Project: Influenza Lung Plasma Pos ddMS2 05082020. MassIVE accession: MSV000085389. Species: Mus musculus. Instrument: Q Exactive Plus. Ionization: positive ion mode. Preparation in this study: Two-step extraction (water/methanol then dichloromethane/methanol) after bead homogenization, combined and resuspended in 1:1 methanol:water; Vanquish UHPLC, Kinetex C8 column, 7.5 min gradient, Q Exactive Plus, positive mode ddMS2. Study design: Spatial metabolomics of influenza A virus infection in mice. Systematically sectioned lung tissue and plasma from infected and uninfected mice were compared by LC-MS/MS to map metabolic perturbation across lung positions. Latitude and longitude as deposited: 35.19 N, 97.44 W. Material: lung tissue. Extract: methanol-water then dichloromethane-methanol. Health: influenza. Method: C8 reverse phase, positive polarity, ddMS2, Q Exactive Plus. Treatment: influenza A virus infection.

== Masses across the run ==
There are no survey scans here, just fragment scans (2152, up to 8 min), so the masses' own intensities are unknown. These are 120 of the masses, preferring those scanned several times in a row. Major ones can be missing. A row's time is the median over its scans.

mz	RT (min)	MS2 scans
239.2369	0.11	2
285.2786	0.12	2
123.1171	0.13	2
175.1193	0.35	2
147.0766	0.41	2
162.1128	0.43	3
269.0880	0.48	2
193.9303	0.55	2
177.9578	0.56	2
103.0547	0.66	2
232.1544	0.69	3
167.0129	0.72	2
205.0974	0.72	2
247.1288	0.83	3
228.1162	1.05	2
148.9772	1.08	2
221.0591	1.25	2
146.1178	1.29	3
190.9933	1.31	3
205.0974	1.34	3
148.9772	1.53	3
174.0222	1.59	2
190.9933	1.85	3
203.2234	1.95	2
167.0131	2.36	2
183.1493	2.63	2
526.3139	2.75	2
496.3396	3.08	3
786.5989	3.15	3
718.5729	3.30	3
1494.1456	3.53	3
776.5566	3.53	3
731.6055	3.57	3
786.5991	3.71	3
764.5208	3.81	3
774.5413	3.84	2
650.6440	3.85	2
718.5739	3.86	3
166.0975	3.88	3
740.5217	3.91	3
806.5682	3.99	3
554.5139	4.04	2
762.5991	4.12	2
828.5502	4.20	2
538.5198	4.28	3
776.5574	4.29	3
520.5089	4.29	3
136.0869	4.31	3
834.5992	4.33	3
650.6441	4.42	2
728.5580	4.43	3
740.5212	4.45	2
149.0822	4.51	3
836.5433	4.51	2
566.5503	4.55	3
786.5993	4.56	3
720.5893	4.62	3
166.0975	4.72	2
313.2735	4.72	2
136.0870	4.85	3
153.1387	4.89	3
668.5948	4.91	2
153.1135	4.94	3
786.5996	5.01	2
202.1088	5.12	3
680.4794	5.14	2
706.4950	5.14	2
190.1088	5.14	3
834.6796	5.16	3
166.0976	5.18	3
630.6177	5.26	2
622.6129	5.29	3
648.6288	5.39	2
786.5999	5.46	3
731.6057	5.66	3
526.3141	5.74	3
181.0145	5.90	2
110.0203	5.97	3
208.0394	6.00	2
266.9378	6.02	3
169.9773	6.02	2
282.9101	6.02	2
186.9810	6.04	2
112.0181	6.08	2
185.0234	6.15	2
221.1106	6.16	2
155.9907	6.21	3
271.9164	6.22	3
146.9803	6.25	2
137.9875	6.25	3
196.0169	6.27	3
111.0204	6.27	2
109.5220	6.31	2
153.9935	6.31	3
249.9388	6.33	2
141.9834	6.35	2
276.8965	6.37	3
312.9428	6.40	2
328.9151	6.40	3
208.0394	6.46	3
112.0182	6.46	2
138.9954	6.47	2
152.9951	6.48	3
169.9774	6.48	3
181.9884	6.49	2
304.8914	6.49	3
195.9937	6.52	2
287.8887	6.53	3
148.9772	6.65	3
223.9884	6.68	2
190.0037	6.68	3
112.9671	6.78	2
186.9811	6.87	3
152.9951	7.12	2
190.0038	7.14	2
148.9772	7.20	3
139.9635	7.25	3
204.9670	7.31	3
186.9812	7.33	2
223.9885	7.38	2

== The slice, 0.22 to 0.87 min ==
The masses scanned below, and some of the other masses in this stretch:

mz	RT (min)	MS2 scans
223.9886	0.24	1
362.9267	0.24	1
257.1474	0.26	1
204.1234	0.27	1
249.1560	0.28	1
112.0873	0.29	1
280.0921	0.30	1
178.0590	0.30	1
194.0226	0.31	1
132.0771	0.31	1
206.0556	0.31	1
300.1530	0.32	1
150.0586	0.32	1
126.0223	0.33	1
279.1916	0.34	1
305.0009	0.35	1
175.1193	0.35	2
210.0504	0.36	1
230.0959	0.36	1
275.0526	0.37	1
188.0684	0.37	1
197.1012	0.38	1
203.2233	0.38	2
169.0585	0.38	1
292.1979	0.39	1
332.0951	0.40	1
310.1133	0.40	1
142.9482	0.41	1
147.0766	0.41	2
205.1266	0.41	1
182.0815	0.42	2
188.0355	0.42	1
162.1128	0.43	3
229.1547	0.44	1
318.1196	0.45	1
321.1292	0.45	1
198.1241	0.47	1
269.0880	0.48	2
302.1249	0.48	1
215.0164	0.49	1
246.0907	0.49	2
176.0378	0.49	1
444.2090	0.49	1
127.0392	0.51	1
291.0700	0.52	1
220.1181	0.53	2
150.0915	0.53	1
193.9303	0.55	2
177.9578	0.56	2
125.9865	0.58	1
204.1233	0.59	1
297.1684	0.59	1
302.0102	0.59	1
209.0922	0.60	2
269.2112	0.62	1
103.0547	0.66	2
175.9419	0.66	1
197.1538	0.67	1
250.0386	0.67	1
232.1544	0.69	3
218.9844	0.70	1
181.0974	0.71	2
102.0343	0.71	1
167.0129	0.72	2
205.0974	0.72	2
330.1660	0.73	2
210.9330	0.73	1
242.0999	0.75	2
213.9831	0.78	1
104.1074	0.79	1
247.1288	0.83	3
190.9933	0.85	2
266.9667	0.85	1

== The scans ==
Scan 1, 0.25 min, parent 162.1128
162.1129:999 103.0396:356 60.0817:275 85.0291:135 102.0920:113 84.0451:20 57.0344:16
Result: The ion is C7H16NO3+. Likely class: Organonitrogen compounds.
Annotated peaks: 57.0344: C3H5O+; 60.0817: C3H10N+; 84.0451: C4H6NO+; 85.0291: C4H5O2+; 102.0920: C5H12NO+; 103.0396: C4H7O3+; 162.1129: precursor

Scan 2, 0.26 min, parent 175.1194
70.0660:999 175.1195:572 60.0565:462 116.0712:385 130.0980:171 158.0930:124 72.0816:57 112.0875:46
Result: Arginine, C6H14N4O2, [M+H]+, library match (level 2). SMILES C(CCC(N)C(=O)O)NC(=N)N. Belongs to Organic acids and derivatives / Carboxylic acids and derivatives.
Annotated peaks: 70.0660: C4H8N+; 72.0816: C4H10N+; 112.0875: C5H10N3+; 116.0712: C5H10NO2+ (piece *CCCC(N)C(=O)O); 130.0980: C5H12N3O+; 158.0930: C6H12N3O2+; 175.1195: precursor

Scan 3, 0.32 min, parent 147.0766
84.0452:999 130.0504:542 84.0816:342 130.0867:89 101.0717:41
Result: [M+H]+ of Glutamine (C5H10N2O3); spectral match. N=C(O)CCC(N)C(=O)O. Belongs to Carboxylic acids and derivatives.
Annotated peaks: 84.0452: C4H6NO+; 101.0717: C4H9N2O+; 130.0504: C5H8NO3+

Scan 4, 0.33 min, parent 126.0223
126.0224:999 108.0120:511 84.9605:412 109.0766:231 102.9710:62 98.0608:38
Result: Taurine, NCCS(=O)(=O)O; C2H7NO3S, [M+H]+. No standard was run.

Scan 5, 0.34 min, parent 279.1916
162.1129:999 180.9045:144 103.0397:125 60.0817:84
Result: Best ion formula, uncertain: C12H27N2O5+. Another ion of the same compound would help confirm this.
Annotated peaks: 60.0817: C3H10N+; 103.0397: C4H7O3+; 162.1129: C7H16NO3+

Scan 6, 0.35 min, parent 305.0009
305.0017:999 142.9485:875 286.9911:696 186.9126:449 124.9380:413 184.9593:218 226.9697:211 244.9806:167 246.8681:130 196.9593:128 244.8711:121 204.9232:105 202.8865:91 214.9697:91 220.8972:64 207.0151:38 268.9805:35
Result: Reads as inorganic or metal-containing ion.

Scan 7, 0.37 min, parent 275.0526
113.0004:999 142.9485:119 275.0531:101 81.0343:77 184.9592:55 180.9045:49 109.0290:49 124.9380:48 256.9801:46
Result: Tentatively COP(=O)(O)OC1C(O)C(O)C(O)C(O)C1O (C7H15O9P, [M+H]+).
Annotated peaks: 81.0343: C5H5O+; 109.0290: C6H5O2+; 113.0004: CH6O4P+; 275.0531: precursor
Ranked candidates for C7H15O9P [M+H]+: 0.69 COP(=O)(O)OC1C(O)C(O)C(O)C(O)C1O; 0.31 not listed

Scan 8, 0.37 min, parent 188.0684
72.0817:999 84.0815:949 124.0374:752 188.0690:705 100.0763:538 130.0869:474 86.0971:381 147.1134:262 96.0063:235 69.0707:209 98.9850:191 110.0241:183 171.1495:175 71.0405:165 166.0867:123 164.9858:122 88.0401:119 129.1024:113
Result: Fragments with one fitting formula: 110.0241 C5H4NO2+, 100.0763 C5H10NO+, 88.0401 C3H6NO2+, 84.0815 C5H10N+, 69.0707 C5H9+. Often a marker: 84.0815 (lysine or pipecolate immonium); isomers are possible.

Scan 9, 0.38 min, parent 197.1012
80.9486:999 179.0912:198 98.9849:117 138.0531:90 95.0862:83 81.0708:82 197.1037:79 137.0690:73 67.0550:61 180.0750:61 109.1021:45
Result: Comes out with scan 2, and the two masses fit one molecule, C6H14N4O2, as [M+H]+ there and [M+Na]+ here. That would make the ion C6H14N4NaO2+.

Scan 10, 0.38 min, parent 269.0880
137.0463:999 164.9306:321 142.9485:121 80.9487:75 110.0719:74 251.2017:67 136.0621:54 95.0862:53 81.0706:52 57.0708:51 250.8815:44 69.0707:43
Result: Ion C10H13N4O5+, likely [M+H]+ of C10H12N4O5; structure open.
Annotated peaks: 57.0708: C4H9+; 69.0707: C5H9+; 81.0706: C6H9+; 95.0862: C7H11+; 110.0719: C5H8N3+; 136.0621: C4H10NO4+; 137.0463: C5H5N4O+
Ranked candidates for C10H12N4O5 [M+H]+: 0.26 Inosine, O=c1nc[nH]c2c1ncn2C1OC(CO)C(O)C1O; 0.16 Allopurinol riboside, OCC1OC(n2ncc3c(O)ncnc32)C(O)C1O; 0.58 not listed

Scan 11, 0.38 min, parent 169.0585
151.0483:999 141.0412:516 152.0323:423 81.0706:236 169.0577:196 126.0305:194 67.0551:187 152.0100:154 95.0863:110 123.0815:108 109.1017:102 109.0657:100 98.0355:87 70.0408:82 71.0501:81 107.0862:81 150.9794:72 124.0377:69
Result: Elutes with scan 3, and the two masses fit one molecule, C5H10N2O3, as [M+H]+ there and [M+Na]+ here. So this ion is probably C5H10N2NaO3+.
Annotated peaks: 67.0551: C5H7+; 71.0501: C4H7O+; 124.0377: C4H7NNaO2+; 151.0483: C5H8N2NaO2+; 152.0323: C5H7NNaO3+; 169.0577: precursor
Ranked candidates for C5H10N2O3 [M+Na]+: 0.43 Glutamine, NC(=O)CCC(N)C(=O)O; 0.57 not listed

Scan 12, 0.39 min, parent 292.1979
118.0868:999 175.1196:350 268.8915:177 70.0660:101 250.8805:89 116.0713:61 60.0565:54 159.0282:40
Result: Fragments with one fitting formula: 70.0660 C4H8N+.

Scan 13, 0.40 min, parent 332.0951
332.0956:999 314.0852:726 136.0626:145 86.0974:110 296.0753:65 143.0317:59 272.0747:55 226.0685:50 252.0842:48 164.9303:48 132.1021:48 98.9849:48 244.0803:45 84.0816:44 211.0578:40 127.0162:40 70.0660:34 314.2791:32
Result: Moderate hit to N-acetylneuraminate, CC(O)=NC1C(O)CC(O)(C(=O)O)OC1C(O)C(O)CO; C11H19NO9 as [M+Na]+. The formula is firmer than the structure. Belongs to Organic oxygen compounds / Organooxygen compounds.
Annotated peaks: 143.0317: C4H8NaO4+; 244.0803: C8H15NNaO6+; 272.0747: C9H15NNaO7+; 314.0852: C11H17NNaO8+; 332.0956: precursor

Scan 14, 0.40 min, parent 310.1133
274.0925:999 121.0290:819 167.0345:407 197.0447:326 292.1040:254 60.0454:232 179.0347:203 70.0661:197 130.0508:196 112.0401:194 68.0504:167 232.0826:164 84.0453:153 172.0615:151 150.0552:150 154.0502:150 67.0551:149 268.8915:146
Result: Comes out with scan 13, and the two masses fit one molecule, C11H19NO9, as [M+Na]+ there and [M+H]+ here. Level 2: N-acetylneuraminate | C11H19NO9 | [M+H]+ | CC(O)=NC1C(O)CC(O)(C(=O)O)OC1C(O)C(O)CO Ambiguous: Aceneuramic acid (CC(=O)NC(C(O)CC(=O)C(=O)O)C(O)C(O)C(O)CO) fits too. Class: Organic oxygen compounds / Organooxygen compounds.
Annotated peaks: 60.0454: C2H6NO+; 68.0504: C4H6N+; 84.0453: C4H6NO+; 112.0401: C5H6NO2+; 121.0290: C7H5O2+; 130.0508: C5H8NO3+; 150.0552: C8H8NO2+; 154.0502: C7H8NO3+; 167.0345: C8H7O4+; 172.0615: C7H10NO4+; 179.0347: C9H7O4+; 197.0447: C9H9O5+; 232.0826: C9H14NO6+; 274.0925: C11H16NO7+; 292.1040: C11H18NO8+

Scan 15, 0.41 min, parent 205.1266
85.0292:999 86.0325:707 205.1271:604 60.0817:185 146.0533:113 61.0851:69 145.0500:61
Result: The ion is C9H18NO4+. Likely class: Carboxylic acids and derivatives. The selected precursor is its M+1 isotope peak.

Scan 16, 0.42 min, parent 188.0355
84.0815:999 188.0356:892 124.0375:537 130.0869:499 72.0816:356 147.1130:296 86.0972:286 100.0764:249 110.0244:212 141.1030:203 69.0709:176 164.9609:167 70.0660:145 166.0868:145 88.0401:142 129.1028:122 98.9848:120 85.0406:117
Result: [M+Na]+ of C5H11NO3S, probably Methionine sulfoxide, C[S+]([O-])CCC(N)C(=O)O. A better scan would help confirm this.
Annotated peaks: 69.0709: C5H9+; 70.0660: C4H8N+; 72.0816: C4H10N+; 84.0815: C5H10N+; 88.0401: C3H6NO2+; 100.0764: C5H10NO+; 124.0375: C4H7NNaO2+; 188.0356: precursor
Ranked candidates for C5H11NO3S [M+Na]+: 0.79 Methionine sulfoxide, C[S+]([O-])CCC(N)C(=O)O; 0.21 not listed

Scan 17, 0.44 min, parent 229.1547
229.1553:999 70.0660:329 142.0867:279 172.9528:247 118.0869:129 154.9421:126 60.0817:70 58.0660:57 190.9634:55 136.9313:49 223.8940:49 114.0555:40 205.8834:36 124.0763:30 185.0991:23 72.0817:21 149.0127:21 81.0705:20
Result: Best ion formula, uncertain: C11H21N2O3+. Likely class: Carboxylic acids and derivatives.
Annotated peaks: 58.0660: C3H8N+; 60.0817: C3H10N+; 70.0660: C4H8N+; 72.0817: C4H10N+; 81.0705: C6H9+; 114.0555: C5H8NO2+; 118.0869: C5H12NO2+; 124.0763: C7H10NO+; 142.0867: C7H12NO2+; 229.1553: precursor
Ranked candidates for C11H20N2O3 [M]+: 0.24 Tmap, CC(C(=O)N1CCCC1C(=O)[O-])[N+](C)(C)C; 0.76 not listed

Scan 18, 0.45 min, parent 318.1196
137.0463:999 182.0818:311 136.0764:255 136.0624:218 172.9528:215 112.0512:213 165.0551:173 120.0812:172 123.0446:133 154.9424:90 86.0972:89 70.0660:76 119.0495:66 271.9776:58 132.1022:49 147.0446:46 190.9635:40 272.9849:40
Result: Best ion formula, uncertain: C13H20NO8+. May be an in-source fragment.

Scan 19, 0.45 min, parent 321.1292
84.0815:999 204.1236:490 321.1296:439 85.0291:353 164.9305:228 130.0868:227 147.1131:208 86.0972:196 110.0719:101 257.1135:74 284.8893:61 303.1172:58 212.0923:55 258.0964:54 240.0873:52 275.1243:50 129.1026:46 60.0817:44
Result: Ion C12H21N2O8+, likely [M+H]+ of C12H20N2O8; structure open. Likely class: Carboxylic acids and derivatives.
Annotated peaks: 60.0817: C3H10N+; 84.0815: C5H10N+; 85.0291: C4H5O2+; 86.0972: C5H12N+; 129.1026: C6H13N2O+; 130.0868: C6H12NO2+; 147.1131: C6H15N2O2+; 204.1236: C9H18NO4+; 212.0923: C10H14NO4+; 240.0873: C11H14NO5+; 275.1243: C11H19N2O6+; 321.1296: precursor
Ranked candidates for C12H20N2O8 [M+H]+: 0.18 NC(CCCCNC(=O)C(O)(CC(=O)O)CC(=O)O)C(=O)O; 0.04 NCCCCC(NC(=O)C(O)(CC(=O)O)CC(=O)O)C(=O)O (in silico); 0.04 NCCCCC(N)C(=O)OC(=O)CC(O)(CC(=O)O)C(=O)O; 0.74 not listed

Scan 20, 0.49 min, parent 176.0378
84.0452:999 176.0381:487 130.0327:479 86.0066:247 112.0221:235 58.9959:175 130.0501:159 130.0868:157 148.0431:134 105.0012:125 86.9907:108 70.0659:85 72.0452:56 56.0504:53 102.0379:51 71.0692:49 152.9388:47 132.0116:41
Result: The ion is C6H10NO3S+. Likely class: Carboxylic acids and derivatives.
Annotated peaks: 56.0504: C3H6N+; 58.9959: C2H3S+; 70.0659: C4H8N+; 72.0452: C3H6NO+; 84.0452: C4H6NO+; 86.0066: C3H4NS+; 86.9907: C3H3OS+; 102.0379: C4H8NS+; 105.0012: C3H5O2S+; 112.0221: C5H6NS+; 130.0327: C5H8NOS+; 130.0501: C5H8NO3+; 132.0116: C4H6NO2S+; 148.0431: C5H10NO2S+; 176.0381: precursor

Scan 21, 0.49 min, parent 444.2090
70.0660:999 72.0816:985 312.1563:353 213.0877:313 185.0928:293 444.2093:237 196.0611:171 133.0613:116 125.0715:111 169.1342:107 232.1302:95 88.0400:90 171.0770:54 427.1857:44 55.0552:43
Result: Ion C18H30N5O8+, likely [M+H]+ of C18H29N5O8; structure open. Likely class: Polypeptides.
Annotated peaks: 55.0552: C4H7+; 70.0660: C4H8N+; 72.0816: C4H10N+; 88.0400: C3H6NO2+; 125.0715: C6H9N2O+; 133.0613: C4H9N2O3+; 169.1342: C9H17N2O+; 171.0770: C7H11N2O3+; 185.0928: C8H13N2O3+; 196.0611: C9H10NO4+; 213.0877: C9H13N2O4+; 232.1302: C9H18N3O4+; 312.1563: C14H22N3O5+; 427.1857: C18H27N4O8+; 444.2093: precursor
Ranked candidates for C18H29N5O8 [M+H]+: 0.18 CC(C)C(NC(=O)C1CCCN1C(=O)C(N)CC(=O)O)C(=O)NC(CC(N)=O)C(=O)O (in silico); 0.82 not listed

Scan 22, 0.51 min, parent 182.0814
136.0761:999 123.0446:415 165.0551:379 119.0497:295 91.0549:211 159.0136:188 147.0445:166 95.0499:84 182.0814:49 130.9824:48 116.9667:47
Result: The ion is C9H12NO3+. Likely class: Carboxylic acids and derivatives.
Annotated peaks: 91.0549: C7H7+; 95.0499: C6H7O+; 119.0497: C8H7O+; 123.0446: C7H7O2+; 136.0761: C8H10NO+; 147.0445: C9H7O2+; 165.0551: C9H9O3+; 182.0814: precursor

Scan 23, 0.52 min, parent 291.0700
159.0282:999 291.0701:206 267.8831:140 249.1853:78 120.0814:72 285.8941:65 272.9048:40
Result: Elutes with scan 10, and the two masses fit one molecule, C10H12N4O5, as [M+H]+ there and [M+Na]+ here. [M+Na]+ of C10H12N4O5, probably Inosine, O=c1nc[nH]c2c1ncn2C1OC(CO)C(O)C1O. Likely class: Purine nucleosides.
Annotated peaks: 120.0814: C8H10N+; 159.0282: C5H4N4NaO+; 291.0701: precursor
Ranked candidates for C10H12N4O5 [M+Na]+: 0.78 Inosine, O=c1nc[nH]c2c1ncn2C1OC(CO)C(O)C1O; 0.04 Allopurinol riboside, OCC1OC(n2ncc3c(O)ncnc32)C(O)C1O; 0.18 not listed

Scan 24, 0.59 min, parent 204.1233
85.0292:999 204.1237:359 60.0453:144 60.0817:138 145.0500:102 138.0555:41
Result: [M+H]+ of Acetylcarnitine (C9H17NO4); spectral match. CC(=O)OC(CC(=O)[O-])C[N+](C)(C)C Shorthand CAR 2:0. Class: Lipids and lipid-like molecules / Fatty Acyls.
Annotated peaks: 60.0817: C3H10N+ protonated trimethylamine; 85.0292: C4H5O2+ acylcarnitine marker; 145.0500: C6H9O4+; 204.1237: precursor

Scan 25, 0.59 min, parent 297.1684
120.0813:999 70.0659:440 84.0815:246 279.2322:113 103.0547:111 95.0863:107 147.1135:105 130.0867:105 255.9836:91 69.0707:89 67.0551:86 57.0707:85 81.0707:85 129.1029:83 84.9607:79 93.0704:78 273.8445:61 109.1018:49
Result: Fragments with one fitting formula: 147.1135 C6H15N2O2+, 129.1029 C6H13N2O+, 120.0813 C8H10N+, 103.0547 C8H7+, 95.0863 C7H11+, 93.0704 C7H9+, 84.0815 C5H10N+, 81.0707 C6H9+, 70.0659 C4H8N+, 69.0707 C5H9+, 67.0551 C5H7+, 57.0707 C4H9+. Often a marker: 120.0813 (phenylalanine immonium), 84.0815 (lysine or pipecolate immonium), 70.0659 (proline immonium); isomers are possible.

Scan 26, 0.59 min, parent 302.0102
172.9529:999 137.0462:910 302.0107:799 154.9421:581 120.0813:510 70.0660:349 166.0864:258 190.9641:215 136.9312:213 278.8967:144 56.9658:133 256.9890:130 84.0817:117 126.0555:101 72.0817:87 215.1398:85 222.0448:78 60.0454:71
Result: Fragments with one fitting formula: 84.0817 C5H10N+, 72.0817 C4H10N+, 70.0660 C4H8N+, 60.0454 C2H6NO+. Often a marker: 70.0660 (proline immonium); isomers are possible.

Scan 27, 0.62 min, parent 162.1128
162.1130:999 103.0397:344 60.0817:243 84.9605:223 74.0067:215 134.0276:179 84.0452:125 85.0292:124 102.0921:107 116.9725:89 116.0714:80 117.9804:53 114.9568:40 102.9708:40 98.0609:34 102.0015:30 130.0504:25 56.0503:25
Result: The ion is C7H16NO3+. Likely class: Organonitrogen compounds.
Annotated peaks: 56.0503: C3H6N+; 60.0817: C3H10N+; 84.0452: C4H6NO+; 85.0292: C4H5O2+; 98.0609: C5H8NO+; 102.0921: C5H12NO+; 103.0397: C4H7O3+; 116.0714: C5H10NO2+; 162.1130: precursor

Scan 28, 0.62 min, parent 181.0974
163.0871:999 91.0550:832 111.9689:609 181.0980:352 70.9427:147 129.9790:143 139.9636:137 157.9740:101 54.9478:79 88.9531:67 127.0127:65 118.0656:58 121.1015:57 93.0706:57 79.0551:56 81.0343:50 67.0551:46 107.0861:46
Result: Best ion formula, uncertain: C9H13N2O2+. Another ion of the same compound would help confirm this.
Annotated peaks: 67.0551: C5H7+; 79.0551: C6H7+; 81.0343: C5H5O+; 91.0550: C7H7+; 93.0706: C7H9+; 107.0861: C8H11+; 118.0656: C8H8N+; 163.0871: C9H11N2O+; 181.0980: precursor

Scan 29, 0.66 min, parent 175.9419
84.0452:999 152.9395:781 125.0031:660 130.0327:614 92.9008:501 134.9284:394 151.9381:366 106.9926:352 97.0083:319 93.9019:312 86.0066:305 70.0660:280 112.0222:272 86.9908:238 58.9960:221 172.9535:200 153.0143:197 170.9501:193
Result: No confident match or formula.

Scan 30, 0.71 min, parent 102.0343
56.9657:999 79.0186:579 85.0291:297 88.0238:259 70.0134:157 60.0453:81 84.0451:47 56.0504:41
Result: No confident match or formula.

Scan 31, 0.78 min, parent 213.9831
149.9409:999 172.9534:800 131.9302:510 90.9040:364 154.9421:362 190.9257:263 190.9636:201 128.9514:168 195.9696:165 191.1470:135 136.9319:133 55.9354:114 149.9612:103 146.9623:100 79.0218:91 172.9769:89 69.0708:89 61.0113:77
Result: Reads as inorganic or metal-containing ion.

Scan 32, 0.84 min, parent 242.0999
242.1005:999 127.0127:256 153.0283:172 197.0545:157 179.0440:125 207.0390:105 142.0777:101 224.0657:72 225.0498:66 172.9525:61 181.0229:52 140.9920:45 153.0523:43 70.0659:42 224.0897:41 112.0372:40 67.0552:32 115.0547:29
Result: The ion is C9H17NNaO5+.

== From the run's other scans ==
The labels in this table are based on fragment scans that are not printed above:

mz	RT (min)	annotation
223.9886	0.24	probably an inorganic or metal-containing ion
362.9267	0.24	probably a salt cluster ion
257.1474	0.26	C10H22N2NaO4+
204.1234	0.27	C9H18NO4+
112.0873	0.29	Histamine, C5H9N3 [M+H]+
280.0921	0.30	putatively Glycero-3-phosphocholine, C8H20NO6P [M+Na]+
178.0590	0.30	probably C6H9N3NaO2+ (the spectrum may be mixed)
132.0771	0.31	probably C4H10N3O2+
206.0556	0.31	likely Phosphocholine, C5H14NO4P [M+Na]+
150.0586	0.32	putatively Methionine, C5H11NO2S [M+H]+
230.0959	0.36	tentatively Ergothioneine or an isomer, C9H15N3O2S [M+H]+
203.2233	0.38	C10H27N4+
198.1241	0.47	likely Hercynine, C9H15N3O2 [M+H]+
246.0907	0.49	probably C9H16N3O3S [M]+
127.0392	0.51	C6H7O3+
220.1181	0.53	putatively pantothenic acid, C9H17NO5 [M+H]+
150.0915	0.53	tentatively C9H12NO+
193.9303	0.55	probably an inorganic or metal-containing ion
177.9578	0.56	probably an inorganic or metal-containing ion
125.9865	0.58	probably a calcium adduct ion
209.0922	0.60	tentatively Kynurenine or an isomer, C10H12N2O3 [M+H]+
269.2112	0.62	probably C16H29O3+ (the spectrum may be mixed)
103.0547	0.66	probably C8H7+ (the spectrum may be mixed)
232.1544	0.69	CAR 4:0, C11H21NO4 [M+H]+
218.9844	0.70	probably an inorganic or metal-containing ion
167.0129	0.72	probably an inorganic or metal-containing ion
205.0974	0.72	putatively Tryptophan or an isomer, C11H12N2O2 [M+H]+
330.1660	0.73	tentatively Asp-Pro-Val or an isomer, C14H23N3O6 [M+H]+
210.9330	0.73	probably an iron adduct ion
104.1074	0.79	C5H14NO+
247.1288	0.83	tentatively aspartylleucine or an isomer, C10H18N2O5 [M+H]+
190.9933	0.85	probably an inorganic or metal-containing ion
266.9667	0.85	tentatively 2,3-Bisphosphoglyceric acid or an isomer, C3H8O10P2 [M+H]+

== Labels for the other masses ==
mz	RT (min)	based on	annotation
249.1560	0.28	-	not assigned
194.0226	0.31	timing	probably [M+2Na-H]+ of the molecule that gives 150.0586 (putatively Methionine)
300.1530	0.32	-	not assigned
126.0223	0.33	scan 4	likely Taurine, C2H7NO3S [M+H]+
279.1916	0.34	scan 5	tentatively C12H27N2O5+
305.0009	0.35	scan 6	probably an inorganic or metal-containing ion
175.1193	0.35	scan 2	putatively Arginine, C6H14N4O2 [M+H]+
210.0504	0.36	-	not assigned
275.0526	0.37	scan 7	tentatively COP(=O)(O)OC1C(O)C(O)C(O)C(O)C1O, C7H15O9P [M+H]+
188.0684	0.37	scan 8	not assigned
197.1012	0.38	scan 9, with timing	probably [M+Na]+ of the molecule that gives 175.1193 (putatively Arginine)
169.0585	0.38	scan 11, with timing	probably [M+Na]+ of the molecule that gives 147.0766 (putatively Glutamine)
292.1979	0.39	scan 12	not assigned
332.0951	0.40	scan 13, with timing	probably [M+Na]+ of the molecule that gives 310.1133 (putatively N-acetylneuraminate or an isomer)
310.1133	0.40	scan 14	putatively N-acetylneuraminate or an isomer, C11H19NO9 [M+H]+
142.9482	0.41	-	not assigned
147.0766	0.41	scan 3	putatively Glutamine, C5H10N2O3 [M+H]+
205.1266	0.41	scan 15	perhaps an isotope peak of C9H18NO4+
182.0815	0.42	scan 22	C9H12NO3+
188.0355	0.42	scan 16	likely Methionine sulfoxide, C5H11NO3S [M+Na]+
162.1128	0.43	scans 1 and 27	C7H16NO3+
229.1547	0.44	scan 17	tentatively C11H21N2O3+
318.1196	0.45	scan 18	tentatively C13H20NO8+
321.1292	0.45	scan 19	probably C12H20N2O8 [M+H]+
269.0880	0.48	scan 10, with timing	probably [M+H]+ of the molecule that gives 291.0700 (likely Inosine)
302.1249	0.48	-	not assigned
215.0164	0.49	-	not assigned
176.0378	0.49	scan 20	C6H10NO3S+
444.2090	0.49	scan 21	probably C18H29N5O8 [M+H]+
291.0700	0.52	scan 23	likely Inosine, C10H12N4O5 [M+Na]+
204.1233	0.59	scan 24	putatively Acetylcarnitine, C9H17NO4 [M+H]+
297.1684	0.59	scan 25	not assigned
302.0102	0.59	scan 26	not assigned
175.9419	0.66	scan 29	not assigned
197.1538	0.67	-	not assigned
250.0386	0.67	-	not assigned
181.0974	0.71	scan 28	tentatively C9H13N2O2+
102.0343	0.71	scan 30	not assigned
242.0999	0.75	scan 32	probably C9H17NNaO5+
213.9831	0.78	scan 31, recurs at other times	probably an inorganic or metal-containing ion (perhaps background, or a peak's tail)

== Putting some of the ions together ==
- At 0.32 min, 2 masses probably come from one molecule, putatively Methionine (C5H11NO2S): 150.0586 [M+H]+ and 194.0226 [M+2Na-H]+.
- At 0.35 min, 2 masses probably come from one molecule, putatively Arginine (C6H14N4O2): 175.1193 [M+H]+ and 197.1012 [M+Na]+.
- At 0.40 min, 2 masses probably come from one molecule, putatively N-acetylneuraminate or an isomer (C11H19NO9): 310.1133 [M+H]+ and 332.0951 [M+Na]+.
- At 0.41 min, 2 masses probably come from one molecule, putatively Glutamine (C5H10N2O3): 147.0766 [M+H]+ and 169.0585 [M+Na]+.
- At 0.52 min, 2 masses probably come from one molecule, likely Inosine (C10H12N4O5): 291.0700 [M+Na]+ and 269.0880 [M+H]+.